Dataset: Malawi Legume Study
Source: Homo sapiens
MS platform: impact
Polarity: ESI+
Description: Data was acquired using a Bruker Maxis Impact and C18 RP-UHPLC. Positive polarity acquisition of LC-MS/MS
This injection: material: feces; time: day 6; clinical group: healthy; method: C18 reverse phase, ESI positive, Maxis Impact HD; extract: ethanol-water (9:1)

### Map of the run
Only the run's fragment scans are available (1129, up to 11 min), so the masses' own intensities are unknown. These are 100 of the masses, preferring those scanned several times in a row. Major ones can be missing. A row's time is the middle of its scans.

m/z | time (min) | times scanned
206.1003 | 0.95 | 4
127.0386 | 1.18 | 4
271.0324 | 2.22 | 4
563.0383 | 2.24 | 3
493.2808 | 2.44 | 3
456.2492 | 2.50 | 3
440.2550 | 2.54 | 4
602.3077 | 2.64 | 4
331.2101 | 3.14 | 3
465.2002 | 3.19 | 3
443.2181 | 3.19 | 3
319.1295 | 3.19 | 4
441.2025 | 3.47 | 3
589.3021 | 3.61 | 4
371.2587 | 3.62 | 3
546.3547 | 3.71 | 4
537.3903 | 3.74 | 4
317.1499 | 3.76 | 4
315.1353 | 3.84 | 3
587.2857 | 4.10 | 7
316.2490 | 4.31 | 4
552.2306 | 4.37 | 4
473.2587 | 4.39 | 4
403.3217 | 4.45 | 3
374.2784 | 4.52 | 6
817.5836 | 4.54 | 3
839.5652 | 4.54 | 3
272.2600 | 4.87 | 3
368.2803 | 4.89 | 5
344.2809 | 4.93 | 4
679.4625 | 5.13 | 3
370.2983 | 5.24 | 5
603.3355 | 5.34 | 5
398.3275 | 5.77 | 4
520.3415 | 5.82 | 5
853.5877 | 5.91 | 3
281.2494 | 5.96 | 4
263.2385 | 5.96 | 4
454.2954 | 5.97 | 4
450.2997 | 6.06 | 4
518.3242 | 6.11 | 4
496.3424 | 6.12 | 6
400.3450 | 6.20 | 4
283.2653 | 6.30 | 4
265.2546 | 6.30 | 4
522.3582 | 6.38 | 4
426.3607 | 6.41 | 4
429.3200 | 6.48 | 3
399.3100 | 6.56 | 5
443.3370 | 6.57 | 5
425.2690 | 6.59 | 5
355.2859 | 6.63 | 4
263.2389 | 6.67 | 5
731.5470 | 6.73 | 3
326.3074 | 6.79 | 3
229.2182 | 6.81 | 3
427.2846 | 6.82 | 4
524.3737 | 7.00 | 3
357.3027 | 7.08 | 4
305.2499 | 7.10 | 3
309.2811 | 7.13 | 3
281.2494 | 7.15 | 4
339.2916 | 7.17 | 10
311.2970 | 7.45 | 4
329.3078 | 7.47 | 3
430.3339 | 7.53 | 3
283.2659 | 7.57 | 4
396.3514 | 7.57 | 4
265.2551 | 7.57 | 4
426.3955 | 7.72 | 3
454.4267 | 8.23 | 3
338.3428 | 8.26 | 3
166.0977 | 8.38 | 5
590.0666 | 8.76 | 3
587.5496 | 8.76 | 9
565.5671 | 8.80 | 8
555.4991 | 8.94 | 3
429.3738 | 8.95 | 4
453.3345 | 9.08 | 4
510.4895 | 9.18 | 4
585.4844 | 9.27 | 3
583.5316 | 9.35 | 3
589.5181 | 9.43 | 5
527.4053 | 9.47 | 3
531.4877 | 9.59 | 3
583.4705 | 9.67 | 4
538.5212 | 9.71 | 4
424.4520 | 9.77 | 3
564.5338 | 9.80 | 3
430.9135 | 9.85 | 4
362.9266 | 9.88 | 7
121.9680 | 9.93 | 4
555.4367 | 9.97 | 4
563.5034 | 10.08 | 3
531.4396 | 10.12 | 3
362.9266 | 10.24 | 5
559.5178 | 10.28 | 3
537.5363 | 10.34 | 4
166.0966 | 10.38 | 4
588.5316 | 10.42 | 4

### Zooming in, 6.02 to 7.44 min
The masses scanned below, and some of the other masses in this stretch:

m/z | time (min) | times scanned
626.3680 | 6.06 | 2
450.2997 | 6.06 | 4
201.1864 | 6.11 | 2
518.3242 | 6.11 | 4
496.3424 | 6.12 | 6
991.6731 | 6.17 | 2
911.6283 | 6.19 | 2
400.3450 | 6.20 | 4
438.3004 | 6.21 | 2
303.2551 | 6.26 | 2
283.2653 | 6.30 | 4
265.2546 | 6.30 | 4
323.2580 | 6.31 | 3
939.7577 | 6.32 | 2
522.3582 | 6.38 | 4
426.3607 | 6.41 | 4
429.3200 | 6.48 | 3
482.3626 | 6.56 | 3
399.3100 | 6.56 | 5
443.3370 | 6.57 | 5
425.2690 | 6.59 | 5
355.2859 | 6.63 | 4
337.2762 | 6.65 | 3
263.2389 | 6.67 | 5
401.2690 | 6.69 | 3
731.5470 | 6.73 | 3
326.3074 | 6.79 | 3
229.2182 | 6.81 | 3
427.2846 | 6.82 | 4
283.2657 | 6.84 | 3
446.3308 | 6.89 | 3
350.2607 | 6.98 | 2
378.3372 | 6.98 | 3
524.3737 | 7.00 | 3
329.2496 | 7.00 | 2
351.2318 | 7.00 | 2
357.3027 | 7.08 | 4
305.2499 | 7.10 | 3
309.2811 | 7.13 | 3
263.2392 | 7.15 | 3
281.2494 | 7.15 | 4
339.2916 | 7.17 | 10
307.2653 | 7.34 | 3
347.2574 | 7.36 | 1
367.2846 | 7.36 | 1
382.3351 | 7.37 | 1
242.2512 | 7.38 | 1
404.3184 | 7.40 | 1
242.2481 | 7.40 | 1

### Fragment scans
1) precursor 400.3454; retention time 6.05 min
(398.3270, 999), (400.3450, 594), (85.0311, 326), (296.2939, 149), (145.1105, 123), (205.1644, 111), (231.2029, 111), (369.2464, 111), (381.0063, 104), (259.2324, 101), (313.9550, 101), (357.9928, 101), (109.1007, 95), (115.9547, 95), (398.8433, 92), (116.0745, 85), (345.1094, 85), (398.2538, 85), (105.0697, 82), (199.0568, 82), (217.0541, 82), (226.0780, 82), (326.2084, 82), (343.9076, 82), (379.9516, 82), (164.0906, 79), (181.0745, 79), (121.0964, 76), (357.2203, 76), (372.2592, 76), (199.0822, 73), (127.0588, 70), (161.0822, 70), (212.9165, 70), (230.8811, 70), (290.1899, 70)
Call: Tentative composition C23H46NO4+.

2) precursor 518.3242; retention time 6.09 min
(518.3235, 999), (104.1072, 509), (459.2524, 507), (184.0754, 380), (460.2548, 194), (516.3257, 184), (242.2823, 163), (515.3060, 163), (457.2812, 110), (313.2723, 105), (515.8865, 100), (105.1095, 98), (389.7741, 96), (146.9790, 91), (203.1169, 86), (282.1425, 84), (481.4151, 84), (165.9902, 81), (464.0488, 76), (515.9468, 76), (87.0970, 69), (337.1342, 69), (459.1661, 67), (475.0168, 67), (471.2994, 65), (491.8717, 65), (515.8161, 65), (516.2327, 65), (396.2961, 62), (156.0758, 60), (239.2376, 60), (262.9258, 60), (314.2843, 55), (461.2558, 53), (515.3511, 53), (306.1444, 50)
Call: Probably LPC 16:0, C24H50NO7P, as [M+Na]+.

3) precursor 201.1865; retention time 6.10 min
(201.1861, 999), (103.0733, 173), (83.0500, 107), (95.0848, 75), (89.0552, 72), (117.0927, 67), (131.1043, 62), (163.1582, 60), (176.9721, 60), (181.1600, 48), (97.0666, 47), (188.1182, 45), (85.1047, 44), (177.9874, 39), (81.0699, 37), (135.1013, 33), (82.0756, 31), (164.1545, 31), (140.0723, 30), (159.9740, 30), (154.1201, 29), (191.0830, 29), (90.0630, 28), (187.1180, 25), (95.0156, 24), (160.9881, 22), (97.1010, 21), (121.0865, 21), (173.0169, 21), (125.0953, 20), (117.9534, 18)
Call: Tentative composition C12H25O2+.

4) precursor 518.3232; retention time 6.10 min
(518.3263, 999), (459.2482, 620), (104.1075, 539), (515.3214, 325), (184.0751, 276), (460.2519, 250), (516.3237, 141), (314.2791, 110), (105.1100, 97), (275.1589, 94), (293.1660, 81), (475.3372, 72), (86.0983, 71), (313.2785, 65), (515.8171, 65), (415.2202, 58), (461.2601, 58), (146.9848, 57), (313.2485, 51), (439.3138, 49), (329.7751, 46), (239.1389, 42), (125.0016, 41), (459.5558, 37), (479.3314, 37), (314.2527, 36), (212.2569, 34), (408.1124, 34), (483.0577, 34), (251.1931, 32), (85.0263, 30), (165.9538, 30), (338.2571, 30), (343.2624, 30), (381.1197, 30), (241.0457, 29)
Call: Tentatively the lipid LPC 16:0 (C24H50NO7P, [M+Na]+).
Annotated peaks:
m/z 459.2482 C21H41NaO7P+
m/z 415.2202 C19H37NaO6P+
m/z 314.2527 C21H32NO+
m/z 241.0457 C5H15NaO7P+
m/z 146.9848 C4H4O4P+
m/z 104.1075 C5H14NO+
m/z 86.0983 C5H12N+
m/z 85.0263 C2H6NaO2+

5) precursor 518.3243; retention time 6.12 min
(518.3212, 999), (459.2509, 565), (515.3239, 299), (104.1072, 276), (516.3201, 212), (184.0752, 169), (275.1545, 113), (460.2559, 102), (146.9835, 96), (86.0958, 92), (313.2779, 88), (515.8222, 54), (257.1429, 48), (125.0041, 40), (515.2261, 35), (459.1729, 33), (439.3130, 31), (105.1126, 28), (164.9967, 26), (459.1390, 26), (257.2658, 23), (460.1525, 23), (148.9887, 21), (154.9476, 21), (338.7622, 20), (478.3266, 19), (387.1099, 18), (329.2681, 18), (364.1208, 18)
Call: Tentatively the lipid LPC 16:0 (C24H50NO7P, [M+Na]+).
Annotated peaks:
m/z 518.3212 C24H50NNaO7P+ (precursor)
m/z 459.2509 C21H41NaO7P+
m/z 104.1072 C5H14NO+
m/z 86.0958 C5H12N+

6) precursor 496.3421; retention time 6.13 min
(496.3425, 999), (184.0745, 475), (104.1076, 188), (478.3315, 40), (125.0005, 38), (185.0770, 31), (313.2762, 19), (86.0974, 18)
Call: Appears at about the same time as scan 2, and the two masses fit one molecule, C24H50NO7P, as [M+Na]+ there and [M+H]+ here. Lipid: LPC 16:0 (C24H50NO7P, [M+H]+).
Annotated peaks:
m/z 496.3425 C24H51NO7P+ (precursor)
m/z 478.3315 C24H49NO6P+
m/z 184.0745 C5H15NO4P+
m/z 125.0005 C2H6O4P+
m/z 104.1076 C5H14NO+

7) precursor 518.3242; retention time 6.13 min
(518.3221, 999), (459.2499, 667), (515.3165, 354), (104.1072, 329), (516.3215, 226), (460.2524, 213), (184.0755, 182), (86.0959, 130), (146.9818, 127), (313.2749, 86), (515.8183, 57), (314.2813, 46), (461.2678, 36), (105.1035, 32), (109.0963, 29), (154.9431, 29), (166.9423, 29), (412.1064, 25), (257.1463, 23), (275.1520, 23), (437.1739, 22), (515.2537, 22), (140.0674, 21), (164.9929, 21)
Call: Tentatively the lipid LPC 16:0 (C24H50NO7P, [M+Na]+).
Annotated peaks:
m/z 518.3221 C24H50NNaO7P+ (precursor)
m/z 461.2678 C21H43NaO7P+
m/z 459.2499 C21H41NaO7P+
m/z 313.2749 C19H37O3+
m/z 146.9818 C2H5NaO4P+
m/z 104.1072 C5H14NO+
m/z 86.0959 C5H12N+

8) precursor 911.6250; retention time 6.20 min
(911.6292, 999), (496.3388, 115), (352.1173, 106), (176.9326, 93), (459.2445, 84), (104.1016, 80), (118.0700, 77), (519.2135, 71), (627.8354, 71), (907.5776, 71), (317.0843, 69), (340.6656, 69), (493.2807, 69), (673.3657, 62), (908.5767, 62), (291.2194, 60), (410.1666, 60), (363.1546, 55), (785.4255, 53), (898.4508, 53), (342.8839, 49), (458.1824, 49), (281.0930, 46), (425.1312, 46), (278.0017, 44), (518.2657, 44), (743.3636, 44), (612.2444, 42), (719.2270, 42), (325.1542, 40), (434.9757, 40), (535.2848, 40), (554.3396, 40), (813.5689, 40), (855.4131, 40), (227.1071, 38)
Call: Tentative composition C45H92NaO16+. This ion alone may not settle the call.

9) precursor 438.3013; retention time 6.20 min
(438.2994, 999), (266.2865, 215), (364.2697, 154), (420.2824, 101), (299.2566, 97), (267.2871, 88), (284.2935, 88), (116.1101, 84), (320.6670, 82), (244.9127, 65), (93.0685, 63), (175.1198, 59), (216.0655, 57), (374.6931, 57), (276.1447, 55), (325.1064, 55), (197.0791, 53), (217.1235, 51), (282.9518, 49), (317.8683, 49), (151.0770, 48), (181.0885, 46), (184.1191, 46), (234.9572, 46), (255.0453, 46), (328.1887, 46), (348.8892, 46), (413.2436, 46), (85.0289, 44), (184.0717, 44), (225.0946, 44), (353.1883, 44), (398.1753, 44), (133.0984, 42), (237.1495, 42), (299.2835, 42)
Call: The ion is C21H45NO6P+. A better scan would help confirm this.

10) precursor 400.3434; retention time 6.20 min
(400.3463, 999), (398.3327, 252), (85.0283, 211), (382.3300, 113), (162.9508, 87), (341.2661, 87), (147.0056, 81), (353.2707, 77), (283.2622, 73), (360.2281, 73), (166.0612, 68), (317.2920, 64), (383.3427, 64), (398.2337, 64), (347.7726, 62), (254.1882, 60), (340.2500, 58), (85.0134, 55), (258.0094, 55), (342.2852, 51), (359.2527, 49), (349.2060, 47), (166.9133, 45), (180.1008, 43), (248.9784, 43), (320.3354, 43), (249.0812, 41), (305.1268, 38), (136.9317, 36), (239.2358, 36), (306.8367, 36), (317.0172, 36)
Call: The ion is C23H46NO4+.

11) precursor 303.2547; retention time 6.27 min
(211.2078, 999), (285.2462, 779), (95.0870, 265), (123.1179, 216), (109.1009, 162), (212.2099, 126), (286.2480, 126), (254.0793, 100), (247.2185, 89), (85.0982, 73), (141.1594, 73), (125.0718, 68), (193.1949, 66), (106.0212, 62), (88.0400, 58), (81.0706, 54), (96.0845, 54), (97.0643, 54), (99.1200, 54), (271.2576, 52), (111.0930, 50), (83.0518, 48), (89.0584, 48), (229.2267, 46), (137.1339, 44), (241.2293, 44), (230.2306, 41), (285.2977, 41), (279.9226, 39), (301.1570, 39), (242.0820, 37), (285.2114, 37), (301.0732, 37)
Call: Tentatively the lipid MG 14:0 (C17H34O4, [M+H]+).
Annotated peaks:
m/z 285.2462 C17H33O3+
m/z 211.2078 C14H27O+
m/z 193.1949 C14H25+
m/z 137.1339 C10H17+
m/z 123.1179 C9H15+
m/z 109.1009 C8H13+
m/z 97.0643 C6H9O+
m/z 95.0870 C7H11+
m/z 81.0706 C6H9+

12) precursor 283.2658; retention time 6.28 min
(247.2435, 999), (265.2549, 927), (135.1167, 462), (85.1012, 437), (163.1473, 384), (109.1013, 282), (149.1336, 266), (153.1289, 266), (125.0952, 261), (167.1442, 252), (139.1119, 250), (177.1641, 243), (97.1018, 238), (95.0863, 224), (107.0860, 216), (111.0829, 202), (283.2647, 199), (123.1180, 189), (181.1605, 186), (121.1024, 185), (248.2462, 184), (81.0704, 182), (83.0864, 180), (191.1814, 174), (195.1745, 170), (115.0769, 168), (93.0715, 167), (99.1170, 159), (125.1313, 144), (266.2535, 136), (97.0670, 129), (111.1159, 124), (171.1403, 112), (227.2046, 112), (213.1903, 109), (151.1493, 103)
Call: The ion is C18H35O2+. A better scan would help confirm this.
Annotated peaks:
m/z 283.2647 C18H35O2+ (precursor)
m/z 265.2549 C18H33O+
m/z 247.2435 C18H31+
m/z 195.1745 C13H23O+
m/z 181.1605 C12H21O+
m/z 171.1403 C10H19O2+
m/z 167.1442 C11H19O+
m/z 153.1289 C10H17O+
m/z 151.1493 C11H19+
m/z 149.1336 C11H17+
m/z 139.1119 C9H15O+
m/z 135.1167 C10H15+
m/z 125.0952 C8H13O+
m/z 123.1180 C9H15+
m/z 121.1024 C9H13+
m/z 115.0769 C6H11O2+
m/z 111.1159 C8H15+
m/z 109.1013 C8H13+
m/z 107.0860 C8H11+
m/z 99.1170 C7H15+
m/z 97.1018 C7H13+
m/z 95.0863 C7H11+
m/z 93.0715 C7H9+
m/z 85.1012 C6H13+
m/z 83.0864 C6H11+
m/z 81.0704 C6H9+

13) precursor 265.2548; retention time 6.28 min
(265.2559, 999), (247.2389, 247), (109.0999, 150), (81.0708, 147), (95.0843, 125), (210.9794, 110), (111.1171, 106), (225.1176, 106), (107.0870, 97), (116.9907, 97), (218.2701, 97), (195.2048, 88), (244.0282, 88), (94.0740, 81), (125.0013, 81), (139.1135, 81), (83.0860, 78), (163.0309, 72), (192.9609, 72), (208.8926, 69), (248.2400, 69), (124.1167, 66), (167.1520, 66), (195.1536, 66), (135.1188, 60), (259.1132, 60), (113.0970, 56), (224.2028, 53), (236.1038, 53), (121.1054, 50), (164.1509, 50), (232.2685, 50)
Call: Tentative composition C18H33O+.

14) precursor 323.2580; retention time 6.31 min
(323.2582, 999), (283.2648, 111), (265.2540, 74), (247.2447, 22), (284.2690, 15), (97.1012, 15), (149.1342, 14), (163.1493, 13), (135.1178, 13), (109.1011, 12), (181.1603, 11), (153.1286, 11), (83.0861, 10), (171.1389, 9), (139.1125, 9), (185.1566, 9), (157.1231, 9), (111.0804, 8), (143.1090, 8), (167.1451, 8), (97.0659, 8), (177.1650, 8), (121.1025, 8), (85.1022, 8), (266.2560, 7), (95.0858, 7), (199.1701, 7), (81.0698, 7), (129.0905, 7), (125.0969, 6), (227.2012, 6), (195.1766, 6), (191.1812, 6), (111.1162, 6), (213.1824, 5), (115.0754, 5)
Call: Tentative composition C18H36NaO3+.
Annotated peaks:
m/z 323.2582 C18H36NaO3+ (precursor)
m/z 283.2648 C18H35O2+
m/z 247.2447 C18H31+
m/z 227.2012 C14H27O2+
m/z 199.1701 C12H23O2+
m/z 195.1766 C13H23O+
m/z 185.1566 C11H21O2+
m/z 181.1603 C12H21O+
m/z 177.1650 C13H21+
m/z 171.1389 C10H19O2+
m/z 167.1451 C11H19O+
m/z 163.1493 C12H19+
m/z 157.1231 C9H17O2+
m/z 153.1286 C10H17O+
m/z 149.1342 C11H17+
m/z 143.1090 C8H15O2+
m/z 139.1125 C9H15O+
m/z 135.1178 C10H15+
m/z 129.0905 C7H13O2+
m/z 125.0969 C8H13O+
m/z 121.1025 C9H13+
m/z 115.0754 C6H11O2+
m/z 111.1162 C8H15+
m/z 111.0804 C7H11O+
m/z 109.1011 C8H13+
m/z 97.1012 C7H13+
m/z 97.0659 C6H9O+
m/z 95.0858 C7H11+
m/z 85.1022 C6H13+
m/z 83.0861 C6H11+
m/z 81.0698 C6H9+

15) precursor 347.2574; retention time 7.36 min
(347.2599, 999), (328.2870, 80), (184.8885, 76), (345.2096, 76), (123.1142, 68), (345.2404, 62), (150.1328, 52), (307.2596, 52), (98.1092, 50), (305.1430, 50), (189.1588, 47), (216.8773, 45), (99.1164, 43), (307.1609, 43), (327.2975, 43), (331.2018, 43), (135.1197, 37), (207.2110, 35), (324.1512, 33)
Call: Tentative composition C22H35O3+. A better scan would help confirm this.

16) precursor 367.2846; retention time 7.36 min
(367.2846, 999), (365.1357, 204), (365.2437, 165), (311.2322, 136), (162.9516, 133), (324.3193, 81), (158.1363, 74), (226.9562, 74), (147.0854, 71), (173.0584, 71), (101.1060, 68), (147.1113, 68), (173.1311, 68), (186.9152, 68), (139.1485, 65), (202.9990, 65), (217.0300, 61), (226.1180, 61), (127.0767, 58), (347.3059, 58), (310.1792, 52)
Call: The ion is C20H40NaO4+. This ion alone may not settle the call.

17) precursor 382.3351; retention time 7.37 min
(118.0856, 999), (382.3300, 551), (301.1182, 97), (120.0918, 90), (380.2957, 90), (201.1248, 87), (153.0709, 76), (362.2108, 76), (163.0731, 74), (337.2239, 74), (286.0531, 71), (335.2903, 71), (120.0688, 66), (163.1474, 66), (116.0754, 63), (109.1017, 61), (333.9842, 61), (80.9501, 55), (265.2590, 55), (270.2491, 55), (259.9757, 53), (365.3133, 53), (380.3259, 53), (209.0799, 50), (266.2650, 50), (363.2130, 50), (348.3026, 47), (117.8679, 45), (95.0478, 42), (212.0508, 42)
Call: Tentatively the lipid FA 18:1 amide of valine (C23H43NO3, [M+H]+).
Annotated peaks:
m/z 382.3300 C23H44NO3+ (precursor)
m/z 118.0856 C5H12NO2+
m/z 109.1017 C8H13+

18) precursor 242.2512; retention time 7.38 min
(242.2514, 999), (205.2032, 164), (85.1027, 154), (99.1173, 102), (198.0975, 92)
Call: Tentative composition C15H32NO+. A better scan would help confirm this.
Annotated peaks:
m/z 242.2514 C15H32NO+ (precursor)
m/z 99.1173 C7H15+
m/z 85.1027 C6H13+

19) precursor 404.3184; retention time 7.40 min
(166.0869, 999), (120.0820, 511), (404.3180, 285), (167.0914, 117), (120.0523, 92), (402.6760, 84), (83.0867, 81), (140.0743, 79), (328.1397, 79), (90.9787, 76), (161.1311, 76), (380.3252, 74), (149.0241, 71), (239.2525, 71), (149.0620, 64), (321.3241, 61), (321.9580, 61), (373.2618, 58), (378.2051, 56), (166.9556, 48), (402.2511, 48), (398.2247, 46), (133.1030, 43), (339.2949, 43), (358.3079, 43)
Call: Comes out with scan 17, and the two masses fit one molecule, C23H43NO3, as [M+H]+ there and [M+Na]+ here. From this scan alone: [M+H]+ of C25H41NO3; a weak lead is Phe-C16:0, CCCCCCCCCCCCCCCC(=O)NC(Cc1ccccc1)C(=O)O or something close to it.
Annotated peaks:
m/z 404.3180 C25H42NO3+ (precursor)
m/z 166.0869 C9H12NO2+
m/z 149.0620 C9H9O2+
m/z 149.0241 C8H5O3+
m/z 133.1030 C10H13+
m/z 120.0820 C8H10N+
m/z 83.0867 C6H11+

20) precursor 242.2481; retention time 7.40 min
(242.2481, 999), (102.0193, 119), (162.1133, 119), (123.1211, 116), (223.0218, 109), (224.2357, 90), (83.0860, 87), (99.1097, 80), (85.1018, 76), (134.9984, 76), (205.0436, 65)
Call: Tentative composition C15H32NO+. A better scan would help confirm this.

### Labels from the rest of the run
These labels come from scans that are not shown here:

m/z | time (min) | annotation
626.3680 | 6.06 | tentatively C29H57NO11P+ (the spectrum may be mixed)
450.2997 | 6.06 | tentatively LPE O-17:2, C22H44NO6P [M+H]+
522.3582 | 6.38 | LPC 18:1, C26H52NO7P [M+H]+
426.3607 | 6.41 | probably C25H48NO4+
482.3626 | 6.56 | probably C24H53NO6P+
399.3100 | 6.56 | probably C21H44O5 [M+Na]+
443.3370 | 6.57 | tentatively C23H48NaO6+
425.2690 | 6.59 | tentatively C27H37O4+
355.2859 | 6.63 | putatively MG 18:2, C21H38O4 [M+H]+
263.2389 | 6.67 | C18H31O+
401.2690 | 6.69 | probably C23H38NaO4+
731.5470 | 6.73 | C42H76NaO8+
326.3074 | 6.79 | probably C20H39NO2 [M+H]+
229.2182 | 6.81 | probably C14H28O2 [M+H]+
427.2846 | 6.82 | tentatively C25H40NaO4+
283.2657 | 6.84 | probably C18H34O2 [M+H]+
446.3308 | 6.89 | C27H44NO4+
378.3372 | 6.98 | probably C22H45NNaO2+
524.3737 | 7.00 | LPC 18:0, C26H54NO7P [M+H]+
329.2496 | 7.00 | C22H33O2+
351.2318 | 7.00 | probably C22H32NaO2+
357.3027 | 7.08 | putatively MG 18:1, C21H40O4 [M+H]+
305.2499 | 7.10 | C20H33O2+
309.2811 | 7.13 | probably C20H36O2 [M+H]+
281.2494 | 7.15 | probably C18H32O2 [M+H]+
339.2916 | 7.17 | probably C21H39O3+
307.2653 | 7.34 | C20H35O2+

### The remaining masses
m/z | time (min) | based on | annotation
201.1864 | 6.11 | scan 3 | tentatively C12H25O2+
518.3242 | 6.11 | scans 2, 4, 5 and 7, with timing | probably [M+Na]+ of the molecule that gives 496.3424 (LPC 16:0)
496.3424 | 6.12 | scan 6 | LPC 16:0, C24H50NO7P [M+H]+
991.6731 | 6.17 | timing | probably [2M+H]+ of the molecule that gives 496.3424 (LPC 16:0)
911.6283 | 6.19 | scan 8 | tentatively C45H92NaO16+
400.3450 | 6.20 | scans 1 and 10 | tentatively C23H46NO4+
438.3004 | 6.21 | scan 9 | probably C21H45NO6P+
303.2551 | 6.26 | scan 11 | tentatively MG 14:0, C17H34O4 [M+H]+
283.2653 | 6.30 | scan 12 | probably C18H35O2+
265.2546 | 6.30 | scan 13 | tentatively C18H33O+
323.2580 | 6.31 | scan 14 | tentatively C18H36NaO3+
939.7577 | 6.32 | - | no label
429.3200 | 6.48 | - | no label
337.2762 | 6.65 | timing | probably [M+H-H2O]+ of the molecule that gives 355.2859 (putatively MG 18:2)
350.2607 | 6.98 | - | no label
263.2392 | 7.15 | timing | probably [M+H-H2O]+ of the molecule that gives 281.2494 (C18H32O2)
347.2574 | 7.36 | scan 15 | tentatively C22H35O3+
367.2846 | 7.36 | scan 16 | probably C20H40NaO4+
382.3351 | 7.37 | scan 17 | tentatively FA 18:1 amide of valine, C23H43NO3 [M+H]+
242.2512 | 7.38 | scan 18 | tentatively C15H32NO+
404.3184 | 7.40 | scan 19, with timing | tentatively Phe-C16:0 or an isomer, C25H41NO3 [M+H]+, though it may just be [M+Na]+ of the molecule that gives 382.3351 (tentatively FA 18:1 amide of valine)
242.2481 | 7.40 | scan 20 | tentatively C15H32NO+

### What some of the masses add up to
- At 6.12 min, 3 masses probably come from one molecule, LPC 16:0 (C24H50NO7P): 496.3424 [M+H]+, 518.3242 [M+Na]+ and 991.6731 [2M+H]+.
- At 6.63 min, 2 masses probably come from one molecule, putatively MG 18:2 (C21H38O4): 355.2859 [M+H]+ and 337.2762 [M+H-H2O]+.
- At 7.15 min, 2 masses probably come from one molecule, C18H32O2: 281.2494 [M+H]+ and 263.2392 [M+H-H2O]+.